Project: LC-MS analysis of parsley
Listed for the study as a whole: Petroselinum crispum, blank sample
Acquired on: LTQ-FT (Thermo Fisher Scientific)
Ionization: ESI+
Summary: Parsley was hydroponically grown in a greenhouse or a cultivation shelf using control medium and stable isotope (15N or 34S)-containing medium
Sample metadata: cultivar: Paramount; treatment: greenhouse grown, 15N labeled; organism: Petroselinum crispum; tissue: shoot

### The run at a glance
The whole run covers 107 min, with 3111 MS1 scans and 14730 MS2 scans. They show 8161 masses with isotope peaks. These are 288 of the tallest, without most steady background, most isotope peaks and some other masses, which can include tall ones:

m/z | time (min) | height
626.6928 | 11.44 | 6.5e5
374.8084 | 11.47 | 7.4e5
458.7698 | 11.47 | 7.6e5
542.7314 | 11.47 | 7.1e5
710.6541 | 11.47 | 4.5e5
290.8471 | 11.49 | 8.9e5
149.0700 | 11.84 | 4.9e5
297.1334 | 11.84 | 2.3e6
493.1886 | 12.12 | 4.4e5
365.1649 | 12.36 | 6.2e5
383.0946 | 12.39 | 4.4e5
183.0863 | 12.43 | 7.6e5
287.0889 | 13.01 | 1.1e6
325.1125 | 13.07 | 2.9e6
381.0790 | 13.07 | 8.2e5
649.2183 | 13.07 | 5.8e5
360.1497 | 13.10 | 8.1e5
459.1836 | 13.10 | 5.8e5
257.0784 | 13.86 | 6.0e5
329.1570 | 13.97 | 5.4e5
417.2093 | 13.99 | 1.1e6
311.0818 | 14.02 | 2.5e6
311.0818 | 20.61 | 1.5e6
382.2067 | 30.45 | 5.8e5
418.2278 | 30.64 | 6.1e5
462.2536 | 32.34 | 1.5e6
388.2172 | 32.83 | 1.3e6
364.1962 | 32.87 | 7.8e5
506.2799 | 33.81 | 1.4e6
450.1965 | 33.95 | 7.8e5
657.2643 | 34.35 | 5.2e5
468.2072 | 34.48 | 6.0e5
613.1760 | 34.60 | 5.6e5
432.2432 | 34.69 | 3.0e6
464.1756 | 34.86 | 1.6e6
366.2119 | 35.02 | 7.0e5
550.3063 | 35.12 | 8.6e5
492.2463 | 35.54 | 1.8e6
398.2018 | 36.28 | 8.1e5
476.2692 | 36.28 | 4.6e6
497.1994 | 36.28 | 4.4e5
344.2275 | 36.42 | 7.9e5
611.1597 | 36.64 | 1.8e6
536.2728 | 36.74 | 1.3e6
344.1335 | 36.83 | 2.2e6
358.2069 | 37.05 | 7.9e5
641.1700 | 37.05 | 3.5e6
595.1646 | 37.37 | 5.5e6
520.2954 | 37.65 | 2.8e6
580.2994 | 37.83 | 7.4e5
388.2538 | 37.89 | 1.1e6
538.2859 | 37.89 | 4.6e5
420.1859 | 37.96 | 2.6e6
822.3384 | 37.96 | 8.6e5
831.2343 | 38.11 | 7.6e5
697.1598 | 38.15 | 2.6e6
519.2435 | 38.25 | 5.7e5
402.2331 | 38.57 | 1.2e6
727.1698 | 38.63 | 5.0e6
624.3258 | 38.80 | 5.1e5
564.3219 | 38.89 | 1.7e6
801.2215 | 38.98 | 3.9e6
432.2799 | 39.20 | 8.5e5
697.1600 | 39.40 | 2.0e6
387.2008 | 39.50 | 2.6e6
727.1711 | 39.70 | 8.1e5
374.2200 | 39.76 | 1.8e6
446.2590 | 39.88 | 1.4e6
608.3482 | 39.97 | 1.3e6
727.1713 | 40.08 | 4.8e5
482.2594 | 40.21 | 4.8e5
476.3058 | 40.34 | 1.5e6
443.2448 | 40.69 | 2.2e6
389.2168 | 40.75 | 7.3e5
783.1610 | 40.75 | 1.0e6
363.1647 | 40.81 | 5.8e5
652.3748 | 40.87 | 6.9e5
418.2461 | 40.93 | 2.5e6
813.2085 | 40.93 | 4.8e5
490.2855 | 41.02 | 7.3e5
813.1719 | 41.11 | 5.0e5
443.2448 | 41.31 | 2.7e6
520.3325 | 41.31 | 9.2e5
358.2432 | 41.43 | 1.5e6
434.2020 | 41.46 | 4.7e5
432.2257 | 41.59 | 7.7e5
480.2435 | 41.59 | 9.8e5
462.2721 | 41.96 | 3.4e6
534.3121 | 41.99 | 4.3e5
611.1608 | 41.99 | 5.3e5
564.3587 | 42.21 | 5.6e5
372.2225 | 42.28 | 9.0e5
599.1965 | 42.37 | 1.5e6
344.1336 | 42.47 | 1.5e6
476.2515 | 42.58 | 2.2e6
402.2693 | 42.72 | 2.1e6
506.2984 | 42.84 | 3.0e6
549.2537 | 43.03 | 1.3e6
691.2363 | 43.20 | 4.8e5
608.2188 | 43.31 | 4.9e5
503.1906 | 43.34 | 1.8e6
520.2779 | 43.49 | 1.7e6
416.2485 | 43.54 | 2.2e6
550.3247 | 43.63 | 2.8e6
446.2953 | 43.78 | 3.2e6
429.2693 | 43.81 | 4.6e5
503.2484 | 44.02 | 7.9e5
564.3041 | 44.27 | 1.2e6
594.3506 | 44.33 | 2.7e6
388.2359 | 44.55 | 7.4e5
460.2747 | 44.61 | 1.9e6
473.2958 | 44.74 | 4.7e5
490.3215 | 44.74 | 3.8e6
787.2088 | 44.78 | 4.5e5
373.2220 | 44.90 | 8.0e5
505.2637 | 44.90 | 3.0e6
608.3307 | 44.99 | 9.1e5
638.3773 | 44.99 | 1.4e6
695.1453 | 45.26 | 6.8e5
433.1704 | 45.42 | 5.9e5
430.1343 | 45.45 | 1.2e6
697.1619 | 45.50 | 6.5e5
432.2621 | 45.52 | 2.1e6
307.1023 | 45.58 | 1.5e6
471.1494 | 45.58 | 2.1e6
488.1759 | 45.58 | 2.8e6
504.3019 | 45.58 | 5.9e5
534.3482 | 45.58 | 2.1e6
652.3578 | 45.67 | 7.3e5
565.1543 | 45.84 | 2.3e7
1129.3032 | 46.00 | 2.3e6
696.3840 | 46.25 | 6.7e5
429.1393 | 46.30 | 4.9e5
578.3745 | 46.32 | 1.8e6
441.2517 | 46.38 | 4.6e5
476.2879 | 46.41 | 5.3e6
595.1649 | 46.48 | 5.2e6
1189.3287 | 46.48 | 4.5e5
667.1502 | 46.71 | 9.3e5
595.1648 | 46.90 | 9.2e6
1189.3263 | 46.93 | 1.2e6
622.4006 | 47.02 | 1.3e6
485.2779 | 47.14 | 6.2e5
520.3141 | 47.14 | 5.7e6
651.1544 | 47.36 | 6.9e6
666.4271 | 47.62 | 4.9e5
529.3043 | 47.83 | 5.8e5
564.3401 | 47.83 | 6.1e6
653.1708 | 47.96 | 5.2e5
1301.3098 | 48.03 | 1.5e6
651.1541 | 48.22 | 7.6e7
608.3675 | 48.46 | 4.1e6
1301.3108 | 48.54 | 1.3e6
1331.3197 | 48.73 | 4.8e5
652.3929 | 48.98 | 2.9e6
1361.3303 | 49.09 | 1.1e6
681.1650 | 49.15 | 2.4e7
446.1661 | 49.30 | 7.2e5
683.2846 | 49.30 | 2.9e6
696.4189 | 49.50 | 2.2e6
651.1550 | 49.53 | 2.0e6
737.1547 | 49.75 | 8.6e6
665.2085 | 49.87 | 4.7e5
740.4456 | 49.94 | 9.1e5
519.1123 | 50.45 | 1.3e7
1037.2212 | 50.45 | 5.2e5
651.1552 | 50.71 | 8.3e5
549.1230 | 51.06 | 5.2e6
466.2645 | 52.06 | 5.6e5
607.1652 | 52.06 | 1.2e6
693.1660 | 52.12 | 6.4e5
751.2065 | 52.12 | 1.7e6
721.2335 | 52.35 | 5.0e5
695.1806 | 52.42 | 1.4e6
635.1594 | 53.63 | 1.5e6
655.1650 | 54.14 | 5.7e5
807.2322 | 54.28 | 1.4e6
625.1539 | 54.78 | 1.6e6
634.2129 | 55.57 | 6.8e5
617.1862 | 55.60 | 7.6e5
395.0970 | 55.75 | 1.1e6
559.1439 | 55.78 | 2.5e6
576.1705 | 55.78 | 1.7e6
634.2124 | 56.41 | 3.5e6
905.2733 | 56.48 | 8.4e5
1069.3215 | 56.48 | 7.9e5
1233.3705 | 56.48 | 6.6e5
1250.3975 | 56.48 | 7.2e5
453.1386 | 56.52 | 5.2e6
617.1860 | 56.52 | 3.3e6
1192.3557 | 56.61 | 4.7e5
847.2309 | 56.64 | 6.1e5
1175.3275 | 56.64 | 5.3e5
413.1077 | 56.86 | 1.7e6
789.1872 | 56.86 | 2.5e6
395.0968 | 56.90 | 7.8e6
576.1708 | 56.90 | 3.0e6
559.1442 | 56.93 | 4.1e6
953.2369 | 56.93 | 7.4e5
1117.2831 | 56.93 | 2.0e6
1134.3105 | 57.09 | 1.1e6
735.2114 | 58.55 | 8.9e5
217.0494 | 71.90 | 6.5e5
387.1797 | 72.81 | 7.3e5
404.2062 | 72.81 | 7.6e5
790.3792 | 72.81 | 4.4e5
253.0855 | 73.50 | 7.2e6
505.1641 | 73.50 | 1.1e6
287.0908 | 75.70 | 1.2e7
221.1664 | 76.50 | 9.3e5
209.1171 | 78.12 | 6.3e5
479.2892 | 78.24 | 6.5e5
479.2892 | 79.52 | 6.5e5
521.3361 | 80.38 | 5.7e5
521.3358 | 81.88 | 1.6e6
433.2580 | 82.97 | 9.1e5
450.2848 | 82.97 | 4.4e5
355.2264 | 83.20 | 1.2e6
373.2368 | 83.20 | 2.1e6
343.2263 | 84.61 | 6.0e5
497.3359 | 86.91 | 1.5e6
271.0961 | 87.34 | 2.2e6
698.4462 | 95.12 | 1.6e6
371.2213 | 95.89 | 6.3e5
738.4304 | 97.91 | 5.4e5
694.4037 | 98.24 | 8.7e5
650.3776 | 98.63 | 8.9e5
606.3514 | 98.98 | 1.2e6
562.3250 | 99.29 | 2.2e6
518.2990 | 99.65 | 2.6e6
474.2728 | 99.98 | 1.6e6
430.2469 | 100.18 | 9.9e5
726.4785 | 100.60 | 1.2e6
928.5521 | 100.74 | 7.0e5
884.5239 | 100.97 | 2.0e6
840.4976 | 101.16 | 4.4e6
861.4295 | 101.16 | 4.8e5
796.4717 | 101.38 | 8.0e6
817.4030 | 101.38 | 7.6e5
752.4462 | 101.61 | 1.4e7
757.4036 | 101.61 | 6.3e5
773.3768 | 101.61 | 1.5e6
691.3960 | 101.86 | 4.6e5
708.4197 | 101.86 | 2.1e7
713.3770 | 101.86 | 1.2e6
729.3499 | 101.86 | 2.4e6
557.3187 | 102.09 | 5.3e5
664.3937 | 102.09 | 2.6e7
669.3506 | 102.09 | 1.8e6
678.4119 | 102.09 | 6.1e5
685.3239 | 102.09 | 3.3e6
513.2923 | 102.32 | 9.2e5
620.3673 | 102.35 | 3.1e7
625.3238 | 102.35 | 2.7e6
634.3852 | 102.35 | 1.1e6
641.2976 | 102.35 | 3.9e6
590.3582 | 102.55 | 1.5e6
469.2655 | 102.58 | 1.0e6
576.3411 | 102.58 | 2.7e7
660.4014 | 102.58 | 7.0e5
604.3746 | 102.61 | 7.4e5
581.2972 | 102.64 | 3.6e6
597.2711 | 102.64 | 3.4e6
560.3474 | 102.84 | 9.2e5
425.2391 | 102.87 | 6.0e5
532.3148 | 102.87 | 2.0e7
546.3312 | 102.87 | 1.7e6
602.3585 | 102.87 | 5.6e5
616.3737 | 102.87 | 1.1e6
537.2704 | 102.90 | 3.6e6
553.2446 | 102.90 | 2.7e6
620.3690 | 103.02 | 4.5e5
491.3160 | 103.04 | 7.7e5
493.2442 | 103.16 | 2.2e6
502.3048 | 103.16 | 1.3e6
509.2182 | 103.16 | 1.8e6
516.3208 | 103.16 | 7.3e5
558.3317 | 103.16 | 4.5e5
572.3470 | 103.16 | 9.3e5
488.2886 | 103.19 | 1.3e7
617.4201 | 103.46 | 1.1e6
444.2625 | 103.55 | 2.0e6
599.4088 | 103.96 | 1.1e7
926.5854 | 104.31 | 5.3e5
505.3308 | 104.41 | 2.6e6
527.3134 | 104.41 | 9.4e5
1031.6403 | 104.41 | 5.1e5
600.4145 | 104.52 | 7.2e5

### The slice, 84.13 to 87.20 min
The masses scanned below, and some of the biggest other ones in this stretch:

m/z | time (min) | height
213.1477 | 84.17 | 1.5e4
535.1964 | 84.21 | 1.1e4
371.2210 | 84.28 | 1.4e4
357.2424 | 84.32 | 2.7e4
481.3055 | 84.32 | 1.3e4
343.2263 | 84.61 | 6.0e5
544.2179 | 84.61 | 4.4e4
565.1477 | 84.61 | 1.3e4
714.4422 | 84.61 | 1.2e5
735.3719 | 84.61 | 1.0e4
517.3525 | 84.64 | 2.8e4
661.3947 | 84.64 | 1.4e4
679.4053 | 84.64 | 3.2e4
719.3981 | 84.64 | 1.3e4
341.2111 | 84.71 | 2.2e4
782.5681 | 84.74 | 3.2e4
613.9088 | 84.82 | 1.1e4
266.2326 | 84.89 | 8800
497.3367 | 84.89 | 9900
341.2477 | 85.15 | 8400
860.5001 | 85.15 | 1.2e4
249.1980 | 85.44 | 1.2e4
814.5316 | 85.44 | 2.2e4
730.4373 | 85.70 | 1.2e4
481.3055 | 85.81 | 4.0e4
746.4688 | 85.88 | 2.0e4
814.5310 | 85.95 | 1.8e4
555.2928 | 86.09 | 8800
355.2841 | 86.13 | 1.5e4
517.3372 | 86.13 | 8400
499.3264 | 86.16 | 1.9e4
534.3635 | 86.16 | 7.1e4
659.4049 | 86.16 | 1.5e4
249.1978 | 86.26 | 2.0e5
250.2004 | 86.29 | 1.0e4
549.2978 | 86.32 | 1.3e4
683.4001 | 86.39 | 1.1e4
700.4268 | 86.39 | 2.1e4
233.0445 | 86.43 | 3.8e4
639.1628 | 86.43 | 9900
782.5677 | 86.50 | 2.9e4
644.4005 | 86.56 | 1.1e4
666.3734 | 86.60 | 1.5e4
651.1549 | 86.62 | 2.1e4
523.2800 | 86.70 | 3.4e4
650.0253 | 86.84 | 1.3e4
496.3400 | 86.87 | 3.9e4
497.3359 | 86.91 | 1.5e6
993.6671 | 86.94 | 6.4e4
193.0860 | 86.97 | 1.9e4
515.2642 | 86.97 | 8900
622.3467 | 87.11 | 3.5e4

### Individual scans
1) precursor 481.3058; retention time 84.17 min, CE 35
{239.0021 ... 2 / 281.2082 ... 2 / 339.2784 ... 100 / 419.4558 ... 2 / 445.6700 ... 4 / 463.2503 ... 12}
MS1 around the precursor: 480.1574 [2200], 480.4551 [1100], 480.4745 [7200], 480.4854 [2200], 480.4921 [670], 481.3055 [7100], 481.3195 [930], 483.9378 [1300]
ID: Formula candidates: C29H41N2O4+ 0.32.

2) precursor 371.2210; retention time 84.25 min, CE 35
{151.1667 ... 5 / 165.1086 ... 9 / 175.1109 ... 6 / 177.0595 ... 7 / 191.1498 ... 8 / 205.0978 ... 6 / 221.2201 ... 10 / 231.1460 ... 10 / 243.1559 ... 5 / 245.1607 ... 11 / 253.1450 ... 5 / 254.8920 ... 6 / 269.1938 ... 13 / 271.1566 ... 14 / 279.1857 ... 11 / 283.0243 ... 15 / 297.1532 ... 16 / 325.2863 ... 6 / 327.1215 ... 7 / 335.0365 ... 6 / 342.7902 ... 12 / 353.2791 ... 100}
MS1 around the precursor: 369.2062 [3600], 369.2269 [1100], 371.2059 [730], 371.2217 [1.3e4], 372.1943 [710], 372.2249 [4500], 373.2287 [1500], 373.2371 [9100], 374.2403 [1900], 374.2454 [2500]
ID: Best ion formula, uncertain: C23H31O4+. A better scan would help confirm this. Much of the strong signal is not assigned to this ion.

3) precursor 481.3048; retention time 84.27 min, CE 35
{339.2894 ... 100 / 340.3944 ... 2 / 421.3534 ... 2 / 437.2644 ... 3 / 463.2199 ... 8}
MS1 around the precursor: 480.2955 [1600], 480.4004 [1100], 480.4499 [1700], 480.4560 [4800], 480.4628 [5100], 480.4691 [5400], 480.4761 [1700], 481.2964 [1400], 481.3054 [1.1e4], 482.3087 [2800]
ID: Formula candidates: C29H41N2O4+ 0.10.

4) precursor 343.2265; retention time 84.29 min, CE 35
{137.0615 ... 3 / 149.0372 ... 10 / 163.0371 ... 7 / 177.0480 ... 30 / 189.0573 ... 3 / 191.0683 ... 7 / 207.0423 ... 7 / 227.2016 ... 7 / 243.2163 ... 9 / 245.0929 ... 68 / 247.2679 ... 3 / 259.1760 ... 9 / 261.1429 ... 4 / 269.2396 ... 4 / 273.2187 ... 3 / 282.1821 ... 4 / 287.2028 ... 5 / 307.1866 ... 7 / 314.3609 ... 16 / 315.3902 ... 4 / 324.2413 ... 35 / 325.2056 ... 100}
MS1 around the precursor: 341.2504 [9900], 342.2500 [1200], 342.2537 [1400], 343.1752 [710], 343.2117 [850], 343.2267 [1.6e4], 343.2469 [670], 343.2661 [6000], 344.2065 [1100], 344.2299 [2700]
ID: Best ion formula, uncertain: C22H31O3+. A better scan would help confirm this. Much of the strong signal is not assigned to this ion.

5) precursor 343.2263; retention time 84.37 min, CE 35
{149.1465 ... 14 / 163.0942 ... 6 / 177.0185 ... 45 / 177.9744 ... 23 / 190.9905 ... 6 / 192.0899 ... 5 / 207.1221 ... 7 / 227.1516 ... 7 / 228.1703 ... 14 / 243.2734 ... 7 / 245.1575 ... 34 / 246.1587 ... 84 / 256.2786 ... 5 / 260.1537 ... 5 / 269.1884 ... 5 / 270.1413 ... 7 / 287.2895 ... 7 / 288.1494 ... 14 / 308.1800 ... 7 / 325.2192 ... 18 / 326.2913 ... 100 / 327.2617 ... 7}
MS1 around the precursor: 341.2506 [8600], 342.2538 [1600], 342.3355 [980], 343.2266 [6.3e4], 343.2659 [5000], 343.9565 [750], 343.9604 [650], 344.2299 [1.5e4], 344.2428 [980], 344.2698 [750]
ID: Best ion formula, uncertain: C22H31O3+. Much of the strong signal is not assigned to this ion.

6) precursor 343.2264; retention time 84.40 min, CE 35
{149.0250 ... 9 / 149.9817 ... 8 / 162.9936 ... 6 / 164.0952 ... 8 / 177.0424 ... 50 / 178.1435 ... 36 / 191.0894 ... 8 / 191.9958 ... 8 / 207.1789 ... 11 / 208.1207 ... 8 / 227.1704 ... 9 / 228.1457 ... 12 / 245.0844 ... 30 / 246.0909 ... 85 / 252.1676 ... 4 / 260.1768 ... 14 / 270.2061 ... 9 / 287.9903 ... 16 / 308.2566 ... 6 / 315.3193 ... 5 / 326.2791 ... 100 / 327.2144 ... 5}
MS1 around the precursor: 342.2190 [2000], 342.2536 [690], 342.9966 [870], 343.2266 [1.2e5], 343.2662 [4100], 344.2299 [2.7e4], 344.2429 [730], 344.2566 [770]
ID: Best ion formula, uncertain: C22H31O3+. A better scan would help confirm this. Much of the strong signal is not assigned to this ion.

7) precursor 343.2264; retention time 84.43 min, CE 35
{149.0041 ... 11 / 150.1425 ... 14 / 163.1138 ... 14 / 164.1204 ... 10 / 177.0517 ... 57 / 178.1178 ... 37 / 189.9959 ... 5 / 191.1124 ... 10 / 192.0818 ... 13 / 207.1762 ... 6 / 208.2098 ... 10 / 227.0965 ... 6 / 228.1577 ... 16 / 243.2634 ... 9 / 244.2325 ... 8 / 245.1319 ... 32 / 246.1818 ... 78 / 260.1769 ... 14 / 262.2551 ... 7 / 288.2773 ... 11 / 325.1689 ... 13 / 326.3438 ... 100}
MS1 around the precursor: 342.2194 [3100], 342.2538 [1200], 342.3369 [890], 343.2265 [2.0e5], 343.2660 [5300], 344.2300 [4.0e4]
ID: Best ion formula, uncertain: C22H31O3+. Much of the strong signal is not assigned to this ion.

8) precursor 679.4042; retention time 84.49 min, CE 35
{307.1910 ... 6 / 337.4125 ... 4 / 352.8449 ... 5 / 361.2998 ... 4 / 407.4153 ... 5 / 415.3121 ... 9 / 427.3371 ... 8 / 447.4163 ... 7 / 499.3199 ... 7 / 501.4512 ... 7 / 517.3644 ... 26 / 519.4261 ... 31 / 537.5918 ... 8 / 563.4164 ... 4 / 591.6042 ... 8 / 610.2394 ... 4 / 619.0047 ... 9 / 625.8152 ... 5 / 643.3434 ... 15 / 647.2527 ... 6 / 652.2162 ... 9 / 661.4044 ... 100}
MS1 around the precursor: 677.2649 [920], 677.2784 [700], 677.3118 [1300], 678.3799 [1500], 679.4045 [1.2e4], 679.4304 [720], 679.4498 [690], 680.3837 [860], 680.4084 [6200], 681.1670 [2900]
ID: Best ion formula, uncertain: C37H59O11+. Much of the strong signal is not assigned to this ion.

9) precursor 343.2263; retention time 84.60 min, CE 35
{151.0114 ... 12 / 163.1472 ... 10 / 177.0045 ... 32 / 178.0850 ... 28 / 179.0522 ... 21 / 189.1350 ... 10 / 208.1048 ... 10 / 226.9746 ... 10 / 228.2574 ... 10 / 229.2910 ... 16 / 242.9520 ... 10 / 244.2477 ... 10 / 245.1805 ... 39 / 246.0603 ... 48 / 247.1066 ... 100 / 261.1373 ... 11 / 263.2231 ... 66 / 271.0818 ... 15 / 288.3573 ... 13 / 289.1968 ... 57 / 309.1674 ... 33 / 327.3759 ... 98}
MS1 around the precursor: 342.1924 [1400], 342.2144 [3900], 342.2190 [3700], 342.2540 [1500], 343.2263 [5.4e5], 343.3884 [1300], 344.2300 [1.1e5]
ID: Best ion formula, uncertain: C22H31O3+. A better scan would help confirm this. Much of the strong signal is not assigned to this ion.

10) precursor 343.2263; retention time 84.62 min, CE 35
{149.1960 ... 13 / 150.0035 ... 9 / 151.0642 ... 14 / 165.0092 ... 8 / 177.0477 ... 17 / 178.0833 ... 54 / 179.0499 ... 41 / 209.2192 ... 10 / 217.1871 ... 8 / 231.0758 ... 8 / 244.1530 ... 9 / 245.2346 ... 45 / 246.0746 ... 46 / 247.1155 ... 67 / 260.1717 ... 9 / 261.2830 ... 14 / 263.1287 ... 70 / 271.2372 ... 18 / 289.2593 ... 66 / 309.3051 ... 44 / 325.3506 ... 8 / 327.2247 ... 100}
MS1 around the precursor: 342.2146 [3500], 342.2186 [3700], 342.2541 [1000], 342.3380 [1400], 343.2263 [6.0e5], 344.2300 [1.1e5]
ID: Best ion formula, uncertain: C22H31O3+. A better scan would help confirm this. Much of the strong signal is not assigned to this ion.

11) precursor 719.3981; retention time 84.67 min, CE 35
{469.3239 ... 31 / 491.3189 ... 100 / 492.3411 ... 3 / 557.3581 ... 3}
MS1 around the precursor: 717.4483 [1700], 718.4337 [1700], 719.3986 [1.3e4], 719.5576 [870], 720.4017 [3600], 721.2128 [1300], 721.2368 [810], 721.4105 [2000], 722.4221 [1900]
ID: No confident match or formula.

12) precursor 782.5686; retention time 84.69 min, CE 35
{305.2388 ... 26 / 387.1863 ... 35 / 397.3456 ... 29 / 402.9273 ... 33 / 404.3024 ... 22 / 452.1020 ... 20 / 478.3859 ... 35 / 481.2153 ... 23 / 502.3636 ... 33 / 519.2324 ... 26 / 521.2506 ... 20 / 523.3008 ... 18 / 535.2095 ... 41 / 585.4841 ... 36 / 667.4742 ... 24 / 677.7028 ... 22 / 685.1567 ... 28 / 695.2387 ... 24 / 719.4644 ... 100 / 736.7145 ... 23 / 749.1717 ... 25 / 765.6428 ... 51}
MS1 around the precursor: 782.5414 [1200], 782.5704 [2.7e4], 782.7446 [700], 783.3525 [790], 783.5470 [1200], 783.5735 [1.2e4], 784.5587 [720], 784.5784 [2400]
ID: Best ion formula, uncertain: C44H81NO8P+. Much of the strong signal is not assigned to this ion.

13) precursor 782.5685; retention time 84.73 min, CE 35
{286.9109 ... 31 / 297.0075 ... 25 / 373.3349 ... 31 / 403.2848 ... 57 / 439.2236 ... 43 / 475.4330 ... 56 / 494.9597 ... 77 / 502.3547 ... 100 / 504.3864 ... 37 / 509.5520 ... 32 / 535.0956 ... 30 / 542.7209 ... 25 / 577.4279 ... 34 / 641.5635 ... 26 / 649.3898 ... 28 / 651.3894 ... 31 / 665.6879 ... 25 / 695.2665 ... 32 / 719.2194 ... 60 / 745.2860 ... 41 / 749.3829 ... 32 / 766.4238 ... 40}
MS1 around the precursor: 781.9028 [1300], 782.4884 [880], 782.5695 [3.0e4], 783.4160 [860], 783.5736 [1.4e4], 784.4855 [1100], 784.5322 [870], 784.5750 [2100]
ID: A weak lead: PC 36:4, C44H80NO8P, [M+H]+. Much of the strong signal is not assigned to this ion.

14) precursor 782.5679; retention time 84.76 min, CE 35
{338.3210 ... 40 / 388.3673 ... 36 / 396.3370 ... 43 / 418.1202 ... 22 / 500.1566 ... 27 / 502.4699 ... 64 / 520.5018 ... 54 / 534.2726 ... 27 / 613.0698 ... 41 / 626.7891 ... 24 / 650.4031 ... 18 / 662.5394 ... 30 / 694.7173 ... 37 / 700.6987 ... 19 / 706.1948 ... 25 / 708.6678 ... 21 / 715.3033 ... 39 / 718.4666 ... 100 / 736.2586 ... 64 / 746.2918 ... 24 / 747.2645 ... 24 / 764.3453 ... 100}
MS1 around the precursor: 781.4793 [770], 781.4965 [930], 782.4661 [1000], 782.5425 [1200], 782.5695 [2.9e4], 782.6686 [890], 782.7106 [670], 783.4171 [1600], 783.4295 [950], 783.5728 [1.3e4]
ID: Best ion formula, uncertain: C44H81NO8P+. Much of the strong signal is not assigned to this ion.

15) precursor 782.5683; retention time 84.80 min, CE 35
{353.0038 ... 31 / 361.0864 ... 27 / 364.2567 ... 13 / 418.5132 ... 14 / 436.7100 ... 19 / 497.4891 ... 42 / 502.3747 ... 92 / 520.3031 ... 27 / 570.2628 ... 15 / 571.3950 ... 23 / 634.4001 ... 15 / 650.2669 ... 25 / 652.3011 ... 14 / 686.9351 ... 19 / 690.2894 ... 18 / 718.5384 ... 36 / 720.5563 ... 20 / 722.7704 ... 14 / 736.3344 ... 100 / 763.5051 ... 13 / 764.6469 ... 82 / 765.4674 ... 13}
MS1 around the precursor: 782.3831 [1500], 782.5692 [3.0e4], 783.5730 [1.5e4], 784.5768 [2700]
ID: Best ion formula, uncertain: C44H81NO8P+. Much of the strong signal is not assigned to this ion.

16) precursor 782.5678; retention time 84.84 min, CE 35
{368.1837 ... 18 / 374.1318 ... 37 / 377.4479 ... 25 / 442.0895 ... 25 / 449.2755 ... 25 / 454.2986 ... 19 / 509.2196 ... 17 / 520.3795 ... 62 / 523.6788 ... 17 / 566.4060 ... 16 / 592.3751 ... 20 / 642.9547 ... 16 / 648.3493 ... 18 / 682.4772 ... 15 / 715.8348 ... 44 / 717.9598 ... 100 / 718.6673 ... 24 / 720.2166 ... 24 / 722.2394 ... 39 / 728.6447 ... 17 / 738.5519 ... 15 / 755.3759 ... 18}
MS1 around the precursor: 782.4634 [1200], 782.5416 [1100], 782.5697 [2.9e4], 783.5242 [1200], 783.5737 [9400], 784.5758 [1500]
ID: Best ion formula, uncertain: C44H81NO8P+. A better scan would help confirm this. Much of the strong signal is not assigned to this ion.

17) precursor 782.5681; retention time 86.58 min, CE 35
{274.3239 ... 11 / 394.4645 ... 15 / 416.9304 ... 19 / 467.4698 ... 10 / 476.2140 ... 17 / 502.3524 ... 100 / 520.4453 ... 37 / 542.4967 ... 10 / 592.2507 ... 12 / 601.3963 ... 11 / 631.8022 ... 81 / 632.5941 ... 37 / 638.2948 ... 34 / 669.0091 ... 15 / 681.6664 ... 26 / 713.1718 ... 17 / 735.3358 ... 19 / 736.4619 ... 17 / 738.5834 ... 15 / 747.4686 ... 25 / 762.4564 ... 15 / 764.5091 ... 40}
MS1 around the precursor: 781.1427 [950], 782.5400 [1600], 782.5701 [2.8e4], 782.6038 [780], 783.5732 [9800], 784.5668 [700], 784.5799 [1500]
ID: A weak lead: PC 36:4, C44H80NO8P, [M+H]+. Much of the strong signal is not assigned to this ion.

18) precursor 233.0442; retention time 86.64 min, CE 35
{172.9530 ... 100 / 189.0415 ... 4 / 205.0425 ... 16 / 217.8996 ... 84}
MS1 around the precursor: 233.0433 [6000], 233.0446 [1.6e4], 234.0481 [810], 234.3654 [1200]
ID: Likely inorganic or metal-containing ion. (p = 0.65)

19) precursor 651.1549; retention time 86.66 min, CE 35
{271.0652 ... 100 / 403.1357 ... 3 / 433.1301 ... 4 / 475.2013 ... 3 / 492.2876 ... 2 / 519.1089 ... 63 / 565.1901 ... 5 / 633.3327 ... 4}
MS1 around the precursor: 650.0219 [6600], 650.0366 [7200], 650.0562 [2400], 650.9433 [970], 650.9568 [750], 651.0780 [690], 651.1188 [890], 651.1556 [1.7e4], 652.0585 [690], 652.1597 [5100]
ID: Best ion formula, uncertain: C29H31O17+. (p = 0.57).
Structure candidates, most likely first:
- Malonylapiin, O=C(O)CC(=O)OCC1OC(Oc2cc(O)c3c(=O)cc(-c4ccc(O)cc4)oc3c2)C(OC2OCC(O)(CO)C2O)C(O)C1O as [M+H]+, p=0.10
- O=C(O)CC(=O)OCC1OC(Oc2cc3c(O)cc(O)cc3[o+]c2-c2ccc(O)cc2)C(OC2OCC(O)C(O)C2O)C(O)C1O as [M]+, p=0.05
- not listed, p=0.85
Peak assignments:
- m/z 433.1301 C25H21O7+
- m/z 271.0652 C8H15O10+

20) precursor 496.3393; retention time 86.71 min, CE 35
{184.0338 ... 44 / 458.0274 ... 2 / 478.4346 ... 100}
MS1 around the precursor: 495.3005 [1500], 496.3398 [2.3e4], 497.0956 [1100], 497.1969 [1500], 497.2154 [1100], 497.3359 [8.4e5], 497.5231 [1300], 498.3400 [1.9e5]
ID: Best ion formula, uncertain: C24H51NO7P+. A better scan would help confirm this. Much of the strong signal is not assigned to this ion.

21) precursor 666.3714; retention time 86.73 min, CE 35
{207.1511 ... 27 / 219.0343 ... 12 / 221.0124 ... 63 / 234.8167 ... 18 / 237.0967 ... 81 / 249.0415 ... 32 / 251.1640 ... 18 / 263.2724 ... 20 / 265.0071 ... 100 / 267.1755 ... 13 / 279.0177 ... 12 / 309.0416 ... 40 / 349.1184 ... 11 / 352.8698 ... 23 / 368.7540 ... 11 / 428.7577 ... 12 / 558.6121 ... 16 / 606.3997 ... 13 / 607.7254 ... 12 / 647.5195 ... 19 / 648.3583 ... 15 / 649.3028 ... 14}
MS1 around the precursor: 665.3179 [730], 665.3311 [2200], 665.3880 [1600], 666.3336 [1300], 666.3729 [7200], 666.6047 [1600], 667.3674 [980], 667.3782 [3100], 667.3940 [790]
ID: Unassigned.

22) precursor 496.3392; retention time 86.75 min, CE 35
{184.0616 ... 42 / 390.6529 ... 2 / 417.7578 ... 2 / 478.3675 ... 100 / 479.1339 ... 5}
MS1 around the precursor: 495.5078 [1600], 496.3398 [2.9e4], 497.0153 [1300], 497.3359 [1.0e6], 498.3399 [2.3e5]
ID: Best ion formula, uncertain: C24H51NO7P+. A better scan would help confirm this. Much of the strong signal is not assigned to this ion.

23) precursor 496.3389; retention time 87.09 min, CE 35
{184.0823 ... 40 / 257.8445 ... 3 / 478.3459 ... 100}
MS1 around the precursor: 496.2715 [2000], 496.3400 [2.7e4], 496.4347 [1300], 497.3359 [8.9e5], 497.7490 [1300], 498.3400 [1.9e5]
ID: Best ion formula, uncertain: C24H51NO7P+. Much of the strong signal is not assigned to this ion.

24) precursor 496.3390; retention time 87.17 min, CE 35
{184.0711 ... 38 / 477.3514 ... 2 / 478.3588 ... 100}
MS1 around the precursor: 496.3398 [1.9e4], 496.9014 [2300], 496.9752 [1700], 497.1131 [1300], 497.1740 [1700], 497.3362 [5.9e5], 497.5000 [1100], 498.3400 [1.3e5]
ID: Best ion formula, uncertain: C24H51NO7P+. Much of the strong signal is not assigned to this ion.

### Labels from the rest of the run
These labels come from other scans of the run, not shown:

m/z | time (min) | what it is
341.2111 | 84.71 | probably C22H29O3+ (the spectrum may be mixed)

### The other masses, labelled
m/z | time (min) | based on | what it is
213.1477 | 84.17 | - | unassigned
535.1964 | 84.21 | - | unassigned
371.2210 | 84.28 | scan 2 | tentatively C23H31O4+ (the spectrum may be mixed)
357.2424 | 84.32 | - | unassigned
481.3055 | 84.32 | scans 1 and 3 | unassigned
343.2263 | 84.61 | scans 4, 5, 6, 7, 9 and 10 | tentatively C22H31O3+ (the spectrum may be mixed)
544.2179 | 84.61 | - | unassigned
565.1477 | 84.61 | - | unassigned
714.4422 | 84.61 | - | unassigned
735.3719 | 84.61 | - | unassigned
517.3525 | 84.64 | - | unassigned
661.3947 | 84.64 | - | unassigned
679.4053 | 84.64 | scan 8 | tentatively C37H59O11+ (the spectrum may be mixed)
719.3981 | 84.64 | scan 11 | unassigned
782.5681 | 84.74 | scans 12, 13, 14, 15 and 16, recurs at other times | tentatively PC 36:4, C44H80NO8P [M+H]+ (the spectrum may be mixed) (perhaps background, or a peak's tail)
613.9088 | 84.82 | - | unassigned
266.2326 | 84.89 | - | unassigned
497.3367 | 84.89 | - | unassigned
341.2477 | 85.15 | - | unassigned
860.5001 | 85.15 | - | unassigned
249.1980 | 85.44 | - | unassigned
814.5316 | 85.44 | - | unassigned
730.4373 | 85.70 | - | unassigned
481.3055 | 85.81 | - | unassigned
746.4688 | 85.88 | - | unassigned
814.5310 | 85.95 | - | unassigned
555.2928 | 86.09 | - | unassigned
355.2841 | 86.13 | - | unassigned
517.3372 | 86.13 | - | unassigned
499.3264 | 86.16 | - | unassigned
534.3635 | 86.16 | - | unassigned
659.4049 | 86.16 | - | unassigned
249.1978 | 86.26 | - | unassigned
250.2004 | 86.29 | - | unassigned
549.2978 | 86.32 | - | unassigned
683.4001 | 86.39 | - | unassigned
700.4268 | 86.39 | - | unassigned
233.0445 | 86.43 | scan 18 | probably an inorganic or metal-containing ion
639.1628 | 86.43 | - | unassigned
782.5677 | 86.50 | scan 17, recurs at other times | tentatively PC 36:4, C44H80NO8P [M+H]+ (the spectrum may be mixed) (perhaps background, or a peak's tail)
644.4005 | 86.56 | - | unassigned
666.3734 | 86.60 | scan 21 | unassigned
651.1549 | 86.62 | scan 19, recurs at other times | tentatively C29H31O17+ (perhaps background, or a peak's tail)
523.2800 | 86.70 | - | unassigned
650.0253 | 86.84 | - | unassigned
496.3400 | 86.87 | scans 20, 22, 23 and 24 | tentatively C24H51NO7P+ (the spectrum may be mixed)
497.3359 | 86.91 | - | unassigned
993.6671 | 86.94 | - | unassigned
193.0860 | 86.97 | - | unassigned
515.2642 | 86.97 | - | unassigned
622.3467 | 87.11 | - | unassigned